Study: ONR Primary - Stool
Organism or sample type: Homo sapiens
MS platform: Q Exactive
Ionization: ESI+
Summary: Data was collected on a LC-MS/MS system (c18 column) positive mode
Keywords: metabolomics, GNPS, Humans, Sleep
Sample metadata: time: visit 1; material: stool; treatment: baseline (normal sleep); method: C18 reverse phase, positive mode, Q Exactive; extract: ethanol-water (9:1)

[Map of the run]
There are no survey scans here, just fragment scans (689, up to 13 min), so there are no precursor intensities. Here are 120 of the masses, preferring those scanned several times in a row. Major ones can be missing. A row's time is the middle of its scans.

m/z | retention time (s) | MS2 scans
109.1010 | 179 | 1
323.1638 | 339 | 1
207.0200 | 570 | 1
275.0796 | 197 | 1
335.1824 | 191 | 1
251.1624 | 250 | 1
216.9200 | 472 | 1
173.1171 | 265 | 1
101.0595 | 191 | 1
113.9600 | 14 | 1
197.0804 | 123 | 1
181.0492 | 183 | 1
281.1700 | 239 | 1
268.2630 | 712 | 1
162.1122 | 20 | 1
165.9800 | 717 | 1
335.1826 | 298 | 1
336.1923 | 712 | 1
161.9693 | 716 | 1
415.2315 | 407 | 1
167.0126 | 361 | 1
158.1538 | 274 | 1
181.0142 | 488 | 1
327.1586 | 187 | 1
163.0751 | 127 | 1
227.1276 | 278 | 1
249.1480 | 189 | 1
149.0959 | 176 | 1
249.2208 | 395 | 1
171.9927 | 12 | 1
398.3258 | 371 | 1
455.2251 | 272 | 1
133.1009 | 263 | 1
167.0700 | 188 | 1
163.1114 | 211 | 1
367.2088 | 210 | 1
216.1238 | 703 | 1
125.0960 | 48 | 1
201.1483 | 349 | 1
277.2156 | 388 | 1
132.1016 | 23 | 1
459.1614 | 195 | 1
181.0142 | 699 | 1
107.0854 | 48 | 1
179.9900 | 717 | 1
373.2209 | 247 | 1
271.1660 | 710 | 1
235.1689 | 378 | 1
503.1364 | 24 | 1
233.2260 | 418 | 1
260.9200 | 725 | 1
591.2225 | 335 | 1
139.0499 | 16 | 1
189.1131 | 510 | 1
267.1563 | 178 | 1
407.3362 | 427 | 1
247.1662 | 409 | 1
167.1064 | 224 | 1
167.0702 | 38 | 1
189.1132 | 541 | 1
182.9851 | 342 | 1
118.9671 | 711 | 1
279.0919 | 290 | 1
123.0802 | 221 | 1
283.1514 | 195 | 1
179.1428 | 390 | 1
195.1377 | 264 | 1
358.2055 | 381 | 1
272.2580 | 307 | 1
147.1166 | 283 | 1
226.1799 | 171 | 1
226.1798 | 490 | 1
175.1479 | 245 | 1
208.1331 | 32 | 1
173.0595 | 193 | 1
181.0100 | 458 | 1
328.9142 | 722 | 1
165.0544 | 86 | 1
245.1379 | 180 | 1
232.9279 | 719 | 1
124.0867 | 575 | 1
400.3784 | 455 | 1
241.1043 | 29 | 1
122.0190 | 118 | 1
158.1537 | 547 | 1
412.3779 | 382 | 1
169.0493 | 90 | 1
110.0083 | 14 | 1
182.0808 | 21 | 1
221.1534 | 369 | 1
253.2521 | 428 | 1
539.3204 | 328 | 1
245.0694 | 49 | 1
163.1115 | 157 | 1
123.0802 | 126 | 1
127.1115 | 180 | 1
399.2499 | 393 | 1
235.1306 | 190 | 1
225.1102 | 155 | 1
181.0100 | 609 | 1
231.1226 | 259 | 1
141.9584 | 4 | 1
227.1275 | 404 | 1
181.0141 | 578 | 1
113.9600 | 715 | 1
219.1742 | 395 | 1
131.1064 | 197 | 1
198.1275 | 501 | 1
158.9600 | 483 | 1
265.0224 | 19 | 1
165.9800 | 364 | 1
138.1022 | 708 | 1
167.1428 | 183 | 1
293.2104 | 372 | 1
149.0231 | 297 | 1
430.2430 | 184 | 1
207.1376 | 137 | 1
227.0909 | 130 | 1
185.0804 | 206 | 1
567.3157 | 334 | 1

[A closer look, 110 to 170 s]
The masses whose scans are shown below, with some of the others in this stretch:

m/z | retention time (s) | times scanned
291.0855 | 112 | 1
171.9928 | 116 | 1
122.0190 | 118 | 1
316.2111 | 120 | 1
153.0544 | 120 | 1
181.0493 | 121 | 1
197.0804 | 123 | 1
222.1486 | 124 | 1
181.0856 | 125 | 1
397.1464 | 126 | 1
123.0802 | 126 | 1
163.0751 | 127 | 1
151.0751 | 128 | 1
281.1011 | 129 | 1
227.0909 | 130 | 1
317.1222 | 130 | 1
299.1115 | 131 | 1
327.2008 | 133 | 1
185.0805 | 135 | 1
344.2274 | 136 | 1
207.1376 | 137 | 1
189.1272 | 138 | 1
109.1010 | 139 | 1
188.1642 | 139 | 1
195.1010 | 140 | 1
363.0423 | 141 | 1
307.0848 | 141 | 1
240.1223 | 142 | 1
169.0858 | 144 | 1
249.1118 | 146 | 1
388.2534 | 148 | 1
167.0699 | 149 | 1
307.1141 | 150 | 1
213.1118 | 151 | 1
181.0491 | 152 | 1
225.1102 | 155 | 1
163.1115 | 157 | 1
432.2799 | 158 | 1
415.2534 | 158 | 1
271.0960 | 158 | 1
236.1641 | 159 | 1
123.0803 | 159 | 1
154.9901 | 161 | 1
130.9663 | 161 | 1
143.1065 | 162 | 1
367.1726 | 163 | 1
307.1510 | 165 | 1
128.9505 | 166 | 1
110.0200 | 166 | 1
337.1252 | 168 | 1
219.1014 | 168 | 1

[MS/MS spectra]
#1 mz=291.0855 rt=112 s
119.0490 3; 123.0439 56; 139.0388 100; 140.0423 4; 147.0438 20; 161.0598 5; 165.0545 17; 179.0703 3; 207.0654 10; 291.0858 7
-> [M+H]+ of epicatechin (C15H14O6); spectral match. Oc1cc(O)c2c(c1)OC(c1ccc(O)c(O)c1)C(O)C2 Ambiguous: 3`,4,4`,5,7-Pentahydroxyflavan (Oc1cc(O)c2c(c1)OC(c1ccc(O)c(O)c1)CC2O) fits too. (Phenylpropanoids and polyketides / Flavonoids).
Annotated peaks: 119.0490 C8H7O+; 123.0439 C7H7O2+; 139.0388 C7H7O3+; 147.0438 C9H7O2+; 161.0598 C10H9O2+; 165.0545 C9H9O3+; 179.0703 C10H11O3+; 207.0654 C11H11O4+; 291.0858 C15H15O6+ (precursor)

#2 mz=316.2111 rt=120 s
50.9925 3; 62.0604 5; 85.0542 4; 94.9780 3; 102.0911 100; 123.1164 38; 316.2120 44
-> Likely formula C16H29NO5 ([M+H]+, ion C16H30NO5+). (p = 0.94). Likely class: Fatty Acyls.
Annotated peaks: 62.0604 C2H8NO+; 102.0911 C5H12NO+; 123.1164 C9H15+; 316.2120 C16H30NO5+ (precursor)
Ranked candidates for C16H29NO5 [M+H]+: COC(=O)CCC(=O)OCCN1C(C)(C)CC(O)CC1(C)C: 0.10; CC1(C)CC(OC(=O)CCCC(=O)O)CC(C)(C)N1CCO (in silico): 0.04; COC(=O)CCC(=O)OC1CC(C)(C)N(CCO)C(C)(C)C1 (in silico): 0.04; something else: 0.82

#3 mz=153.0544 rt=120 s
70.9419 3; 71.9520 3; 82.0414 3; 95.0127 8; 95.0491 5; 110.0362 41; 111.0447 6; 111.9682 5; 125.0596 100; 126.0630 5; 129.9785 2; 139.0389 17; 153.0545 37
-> Composition C8H9O3+; not identified further. (p = 1.00).
Annotated peaks: 95.0127 C5H3O2+; 95.0491 C6H7O+; 110.0362 C6H6O2+•; 111.0447 C6H7O2+; 125.0596 C7H9O2+; 139.0389 C7H7O3+; 153.0545 C8H9O3+ (precursor)

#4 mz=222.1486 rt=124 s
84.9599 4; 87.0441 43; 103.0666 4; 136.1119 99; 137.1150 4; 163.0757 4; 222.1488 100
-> Composition C13H20NO2+; not identified further. (p = 0.99).
Annotated peaks: 87.0441 C4H7O2+; 136.1119 C9H14N+; 222.1488 C13H20NO2+ (precursor)

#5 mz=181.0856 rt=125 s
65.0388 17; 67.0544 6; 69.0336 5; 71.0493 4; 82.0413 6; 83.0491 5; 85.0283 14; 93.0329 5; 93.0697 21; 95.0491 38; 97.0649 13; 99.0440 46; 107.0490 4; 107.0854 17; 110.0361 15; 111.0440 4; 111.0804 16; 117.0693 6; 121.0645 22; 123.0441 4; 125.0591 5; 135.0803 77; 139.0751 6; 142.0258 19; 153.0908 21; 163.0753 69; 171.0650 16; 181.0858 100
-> Composition C10H13O3+; not identified further. (p = 1.00).
Annotated peaks: 65.0388 C5H5+; 67.0544 C5H7+; 69.0336 C4H5O+; 71.0493 C4H7O+; 83.0491 C5H7O+; 85.0283 C4H5O2+; 93.0329 C6H5O+; 93.0697 C7H9+; 95.0491 C6H7O+; 97.0649 C6H9O+; 99.0440 C5H7O2+; 107.0490 C7H7O+; 107.0854 C8H11+; 110.0361 C6H6O2+•; 111.0440 C6H7O2+; 111.0804 C7H11O+; 117.0693 C9H9+; 121.0645 C8H9O+; 123.0441 C7H7O2+; 125.0591 C7H9O2+; 135.0803 C9H11O+; 139.0751 C8H11O2+; 153.0908 C9H13O2+; 163.0753 C10H11O2+; 181.0858 C10H13O3+ (precursor)

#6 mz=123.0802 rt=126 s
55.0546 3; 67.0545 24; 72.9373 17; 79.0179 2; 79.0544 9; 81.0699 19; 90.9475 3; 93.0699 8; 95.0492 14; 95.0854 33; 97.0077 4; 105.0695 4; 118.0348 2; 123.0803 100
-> Composition C8H11O+; not identified further. (p = 1.00).
Annotated peaks: 55.0546 C4H7+; 67.0545 C5H7+; 79.0179 C5H3O+; 79.0544 C6H7+; 81.0699 C6H9+; 93.0699 C7H9+; 95.0492 C6H7O+; 95.0854 C7H11+; 105.0695 C8H9+; 123.0803 C8H11O+ (precursor)

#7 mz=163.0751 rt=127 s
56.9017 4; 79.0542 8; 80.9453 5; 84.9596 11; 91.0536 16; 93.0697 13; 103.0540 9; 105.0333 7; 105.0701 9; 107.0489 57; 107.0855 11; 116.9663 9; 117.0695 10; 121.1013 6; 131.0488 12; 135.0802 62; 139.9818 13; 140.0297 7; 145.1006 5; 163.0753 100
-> Composition C10H11O2+; not identified further. (p = 1.00).
Annotated peaks: 79.0542 C6H7+; 91.0536 C7H7+; 93.0697 C7H9+; 103.0540 C8H7+; 105.0333 C7H5O+; 105.0701 C8H9+; 107.0489 C7H7O+; 107.0855 C8H11+; 117.0695 C9H9+; 131.0488 C9H7O+; 135.0802 C9H11O+; 163.0753 C10H11O2+ (precursor)

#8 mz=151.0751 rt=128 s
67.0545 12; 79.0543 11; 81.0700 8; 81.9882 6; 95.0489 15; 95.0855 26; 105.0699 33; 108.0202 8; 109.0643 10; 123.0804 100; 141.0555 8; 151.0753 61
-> Composition C9H11O2+; not identified further. May be an in-source fragment. (p = 1.00).
Annotated peaks: 67.0545 C5H7+; 79.0543 C6H7+; 81.0700 C6H9+; 95.0489 C6H7O+; 95.0855 C7H11+; 105.0699 C8H9+; 109.0643 C7H9O+; 123.0804 C8H11O+; 151.0753 C9H11O2+ (precursor)

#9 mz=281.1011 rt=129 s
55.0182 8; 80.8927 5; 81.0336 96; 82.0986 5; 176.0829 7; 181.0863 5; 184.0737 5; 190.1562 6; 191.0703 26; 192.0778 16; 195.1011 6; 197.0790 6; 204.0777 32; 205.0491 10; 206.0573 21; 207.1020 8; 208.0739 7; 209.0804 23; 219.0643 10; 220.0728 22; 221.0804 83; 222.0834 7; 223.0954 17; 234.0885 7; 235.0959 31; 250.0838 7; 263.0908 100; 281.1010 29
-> Composition C14H17O6+; not identified further. (p = 0.99).
Annotated peaks: 55.0182 C3H3O+; 81.0336 C5H5O+; 181.0863 C10H13O3+; 191.0703 C11H11O3+; 192.0778 C11H12O3+•; 195.1011 C11H15O3+; 204.0777 C12H12O3+•; 205.0491 C11H9O4+; 206.0573 C11H10O4+•; 207.1020 C12H15O3+; 209.0804 C11H13O4+; 219.0643 C12H11O4+; 220.0728 C12H12O4+•; 221.0804 C12H13O4+; 223.0954 C12H15O4+; 235.0959 C13H15O4+; 263.0908 C14H15O5+; 281.1010 C14H17O6+ (precursor)

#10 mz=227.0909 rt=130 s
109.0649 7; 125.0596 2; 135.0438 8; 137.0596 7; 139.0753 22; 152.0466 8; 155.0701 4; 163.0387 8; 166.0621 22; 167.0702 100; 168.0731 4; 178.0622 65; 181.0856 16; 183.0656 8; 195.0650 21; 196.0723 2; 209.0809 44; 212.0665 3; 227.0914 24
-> Composition C11H15O5+; not identified further. (p = 1.00).
Annotated peaks: 109.0649 C7H9O+; 135.0438 C8H7O2+; 137.0596 C8H9O2+; 139.0753 C8H11O2+; 163.0387 C9H7O3+; 166.0621 C9H10O3+•; 167.0702 C9H11O3+; 178.0622 C10H10O3+•; 181.0856 C10H13O3+; 183.0656 C9H11O4+; 195.0650 C10H11O4+; 209.0809 C11H13O4+; 227.0914 C11H15O5+ (precursor)

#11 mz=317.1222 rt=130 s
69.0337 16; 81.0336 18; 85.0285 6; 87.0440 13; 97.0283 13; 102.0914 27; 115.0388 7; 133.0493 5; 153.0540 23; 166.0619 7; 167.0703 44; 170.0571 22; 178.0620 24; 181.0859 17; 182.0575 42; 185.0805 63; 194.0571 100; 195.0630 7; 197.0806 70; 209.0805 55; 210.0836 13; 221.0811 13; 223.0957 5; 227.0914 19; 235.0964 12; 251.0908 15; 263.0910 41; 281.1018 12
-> Likely formula C14H20O8 ([M+H]+, ion C14H21O8+). (p = 0.96).
Annotated peaks: 69.0337 C4H5O+; 81.0336 C5H5O+; 85.0285 C4H5O2+; 87.0440 C4H7O2+; 97.0283 C5H5O2+; 115.0388 C5H7O3+; 133.0493 C5H9O4+; 153.0540 C8H9O3+; 167.0703 C9H11O3+; 170.0571 C8H10O4+•; 178.0620 C10H10O3+•; 181.0859 C10H13O3+; 182.0575 C9H10O4+•; 185.0805 C9H13O4+; 194.0571 C10H10O4+•; 197.0806 C10H13O4+; 209.0805 C11H13O4+; 221.0811 C12H13O4+; 223.0957 C12H15O4+; 227.0914 C11H15O5+; 235.0964 C13H15O4+; 251.0908 C13H15O5+; 263.0910 C14H15O5+; 281.1018 C14H17O6+

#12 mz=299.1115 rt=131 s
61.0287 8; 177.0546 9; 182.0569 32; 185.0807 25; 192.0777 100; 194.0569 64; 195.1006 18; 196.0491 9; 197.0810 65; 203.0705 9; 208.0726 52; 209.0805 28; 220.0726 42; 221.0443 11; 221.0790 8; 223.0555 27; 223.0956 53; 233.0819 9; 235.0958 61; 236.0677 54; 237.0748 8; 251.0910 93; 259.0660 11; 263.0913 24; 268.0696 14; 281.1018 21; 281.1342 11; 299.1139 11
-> Composition C14H19O7+; not identified further. (p = 0.99).
Annotated peaks: 61.0287 C2H5O2+; 177.0546 C10H9O3+; 182.0569 C9H10O4+•; 185.0807 C9H13O4+; 192.0777 C11H12O3+•; 194.0569 C10H10O4+•; 195.1006 C11H15O3+; 197.0810 C10H13O4+; 203.0705 C12H11O3+; 208.0726 C11H12O4+•; 209.0805 C11H13O4+; 220.0726 C12H12O4+•; 221.0443 C11H9O5+; 223.0956 C12H15O4+; 235.0958 C13H15O4+; 236.0677 C12H12O5+•; 237.0748 C12H13O5+; 251.0910 C13H15O5+; 263.0913 C14H15O5+; 281.1018 C14H17O6+; 299.1139 C14H19O7+ (precursor)

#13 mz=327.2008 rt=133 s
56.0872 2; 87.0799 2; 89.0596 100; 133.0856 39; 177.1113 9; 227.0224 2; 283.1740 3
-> [M+H]+ of C14H30O8: heptaethylene glycol, OCCOCCOCCOCCOCCOCCOCCO. (p = 0.98).
Annotated peaks: 89.0596 C4H9O2+ (piece *CCOCCO); 133.0856 C6H13O3+ (piece *CCOCCOCCO); 177.1113 C8H17O4+ (piece *CCOCCOCCOCCO)
Ranked candidates for C14H30O8 [M+H]+: heptaethylene glycol, OCCOCCOCCOCCOCCOCCOCCO: 0.98; something else: 0.02

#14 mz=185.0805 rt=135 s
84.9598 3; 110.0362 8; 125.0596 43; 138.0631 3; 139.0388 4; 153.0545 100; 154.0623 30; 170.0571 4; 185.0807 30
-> 3,4,5-Trimethoxyphenol, C9H12O4, [M+H]+, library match (level 2). SMILES COc1cc(O)cc(OC)c1OC.
Annotated peaks: 125.0596 C7H9O2+; 139.0388 C7H7O3+; 153.0545 C8H9O3+; 154.0623 C8H10O3+•; 185.0807 C9H13O4+ (precursor)

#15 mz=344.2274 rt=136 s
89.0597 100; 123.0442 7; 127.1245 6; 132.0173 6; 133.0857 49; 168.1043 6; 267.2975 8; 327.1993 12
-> Elutes with scan 13, and the two masses fit one molecule, C14H30O8, as [M+H]+ there and [M+NH4]+ here. [M+NH4]+ of C14H30O8: heptaethylene glycol, OCCOCCOCCOCCOCCOCCOCCO. (p = 0.93). Likely class: Organooxygen compounds.
Annotated peaks: 89.0597 C4H9O2+ (piece *CCOCCO); 123.0442 C7H7O2+; 133.0857 C6H13O3+ (piece *CCOCCOCCO)
Ranked candidates for C14H30O8 [M+NH4]+: heptaethylene glycol, OCCOCCOCCOCCOCCOCCOCCO: 0.93; something else: 0.07

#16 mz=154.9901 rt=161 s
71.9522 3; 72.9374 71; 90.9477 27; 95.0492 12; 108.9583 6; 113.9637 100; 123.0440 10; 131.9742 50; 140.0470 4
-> Likely inorganic or metal-containing ion. (p = 0.80)

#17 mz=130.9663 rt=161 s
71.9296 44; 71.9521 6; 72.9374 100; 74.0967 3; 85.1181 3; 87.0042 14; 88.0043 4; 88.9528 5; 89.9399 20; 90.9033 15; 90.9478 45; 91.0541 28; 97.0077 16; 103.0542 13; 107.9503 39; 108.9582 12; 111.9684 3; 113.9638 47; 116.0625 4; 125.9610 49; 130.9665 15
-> Likely inorganic or metal-containing ion. (p = 0.80)

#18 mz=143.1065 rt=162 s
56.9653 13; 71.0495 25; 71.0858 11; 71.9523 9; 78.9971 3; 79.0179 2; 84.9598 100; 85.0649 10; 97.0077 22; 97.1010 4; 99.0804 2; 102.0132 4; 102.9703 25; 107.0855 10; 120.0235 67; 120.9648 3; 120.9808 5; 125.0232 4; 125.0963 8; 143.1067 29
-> Composition C8H15O2+; not identified further. This scan alone may not settle the call. Much of the strong signal is not assigned to this ion.

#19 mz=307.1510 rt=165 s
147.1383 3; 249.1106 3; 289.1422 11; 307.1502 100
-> Composition C15H24NaO5+; not identified further.

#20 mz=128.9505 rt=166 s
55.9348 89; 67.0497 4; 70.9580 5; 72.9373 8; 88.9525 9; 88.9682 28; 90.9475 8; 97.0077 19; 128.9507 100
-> Likely inorganic or metal-containing ion. (p = 0.80)

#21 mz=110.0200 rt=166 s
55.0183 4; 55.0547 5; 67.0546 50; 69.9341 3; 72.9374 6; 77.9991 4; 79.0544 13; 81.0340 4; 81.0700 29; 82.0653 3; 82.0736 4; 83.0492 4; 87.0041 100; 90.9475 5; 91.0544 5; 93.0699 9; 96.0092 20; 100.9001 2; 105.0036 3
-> Unassigned.

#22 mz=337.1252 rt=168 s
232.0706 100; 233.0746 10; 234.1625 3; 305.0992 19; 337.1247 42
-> Likely formula C15H22O7 ([M+Na]+, ion C15H22NaO7+). (p = 0.87).
Annotated peaks: 232.0706 C11H13NaO4+•; 305.0992 C14H18NaO6+; 337.1247 C15H22NaO7+ (precursor)
Ranked candidates for C15H22O7 [M+Na]+: COc1cc(C=CCO)cc(OC)c1OC(CO)C(O)CO (in silico): 0.18; something else: 0.82

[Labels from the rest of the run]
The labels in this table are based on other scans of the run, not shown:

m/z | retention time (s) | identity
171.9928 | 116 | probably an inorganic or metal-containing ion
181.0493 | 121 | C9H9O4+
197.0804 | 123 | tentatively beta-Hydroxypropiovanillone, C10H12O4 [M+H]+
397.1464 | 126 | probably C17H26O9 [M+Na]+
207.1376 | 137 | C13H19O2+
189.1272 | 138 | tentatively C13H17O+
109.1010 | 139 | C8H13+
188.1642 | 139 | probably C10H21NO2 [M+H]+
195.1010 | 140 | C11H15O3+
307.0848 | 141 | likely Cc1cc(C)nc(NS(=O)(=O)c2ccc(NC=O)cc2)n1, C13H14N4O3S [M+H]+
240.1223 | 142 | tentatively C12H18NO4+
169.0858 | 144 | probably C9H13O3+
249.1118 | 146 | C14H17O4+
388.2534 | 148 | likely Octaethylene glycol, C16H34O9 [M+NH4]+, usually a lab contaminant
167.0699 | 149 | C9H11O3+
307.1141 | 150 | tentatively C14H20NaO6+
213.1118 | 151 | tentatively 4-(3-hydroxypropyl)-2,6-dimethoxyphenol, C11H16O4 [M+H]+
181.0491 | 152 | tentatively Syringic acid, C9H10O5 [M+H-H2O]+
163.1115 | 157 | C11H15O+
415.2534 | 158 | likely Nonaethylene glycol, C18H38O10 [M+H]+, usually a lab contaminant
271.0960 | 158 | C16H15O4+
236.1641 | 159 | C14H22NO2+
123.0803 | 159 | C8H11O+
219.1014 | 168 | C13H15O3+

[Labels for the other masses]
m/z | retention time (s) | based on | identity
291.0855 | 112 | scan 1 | putatively epicatechin or an isomer, C15H14O6 [M+H]+
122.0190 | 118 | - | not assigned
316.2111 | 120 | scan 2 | probably C16H29NO5 [M+H]+
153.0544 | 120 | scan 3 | C8H9O3+
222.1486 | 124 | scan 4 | C13H20NO2+
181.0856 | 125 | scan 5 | C10H13O3+
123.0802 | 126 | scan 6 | C8H11O+
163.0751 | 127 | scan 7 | C10H11O2+
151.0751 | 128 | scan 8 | C9H11O2+
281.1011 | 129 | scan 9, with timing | probably [M+H-2H2O]+ of the molecule that gives 317.1222 (C14H20O8)
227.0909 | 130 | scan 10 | C11H15O5+
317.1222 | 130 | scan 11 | probably C14H20O8 [M+H]+
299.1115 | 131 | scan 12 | C14H19O7+
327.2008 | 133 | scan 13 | heptaethylene glycol, C14H30O8 [M+H]+, usually a lab contaminant
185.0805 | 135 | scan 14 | putatively 3,4,5-Trimethoxyphenol, C9H12O4 [M+H]+
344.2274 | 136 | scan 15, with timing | probably [M+NH4]+ of the molecule that gives 327.2008 (heptaethylene glycol), usually a lab contaminant
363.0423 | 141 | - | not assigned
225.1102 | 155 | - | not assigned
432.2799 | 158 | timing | probably [M+NH4]+ of the molecule that gives 415.2534 (likely Nonaethylene glycol), usually a lab contaminant
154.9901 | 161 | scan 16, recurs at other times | probably an inorganic or metal-containing ion (perhaps background, or a peak's tail)
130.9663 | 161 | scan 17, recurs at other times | probably an inorganic or metal-containing ion (perhaps background, or a peak's tail)
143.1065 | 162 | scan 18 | probably C8H15O2+ (the spectrum may be mixed)
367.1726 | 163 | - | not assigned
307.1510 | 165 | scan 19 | probably C15H24NaO5+
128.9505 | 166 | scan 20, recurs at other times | probably an inorganic or metal-containing ion (perhaps background, or a peak's tail)
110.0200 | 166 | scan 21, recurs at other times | not assigned (perhaps background, or a peak's tail)
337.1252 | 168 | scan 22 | probably C15H22O7 [M+Na]+

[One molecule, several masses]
- At 130 s, 2 masses probably come from one molecule, C14H20O8: 317.1222 [M+H]+ and 281.1011 [M+H-2H2O]+.
- At 133 s, 2 masses probably come from one molecule, heptaethylene glycol (C14H30O8), usually a lab contaminant: 327.2008 [M+H]+ and 344.2274 [M+NH4]+.
- At 158 s, 2 masses probably come from one molecule, likely Nonaethylene glycol (C18H38O10), usually a lab contaminant: 415.2534 [M+H]+ and 432.2799 [M+NH4]+.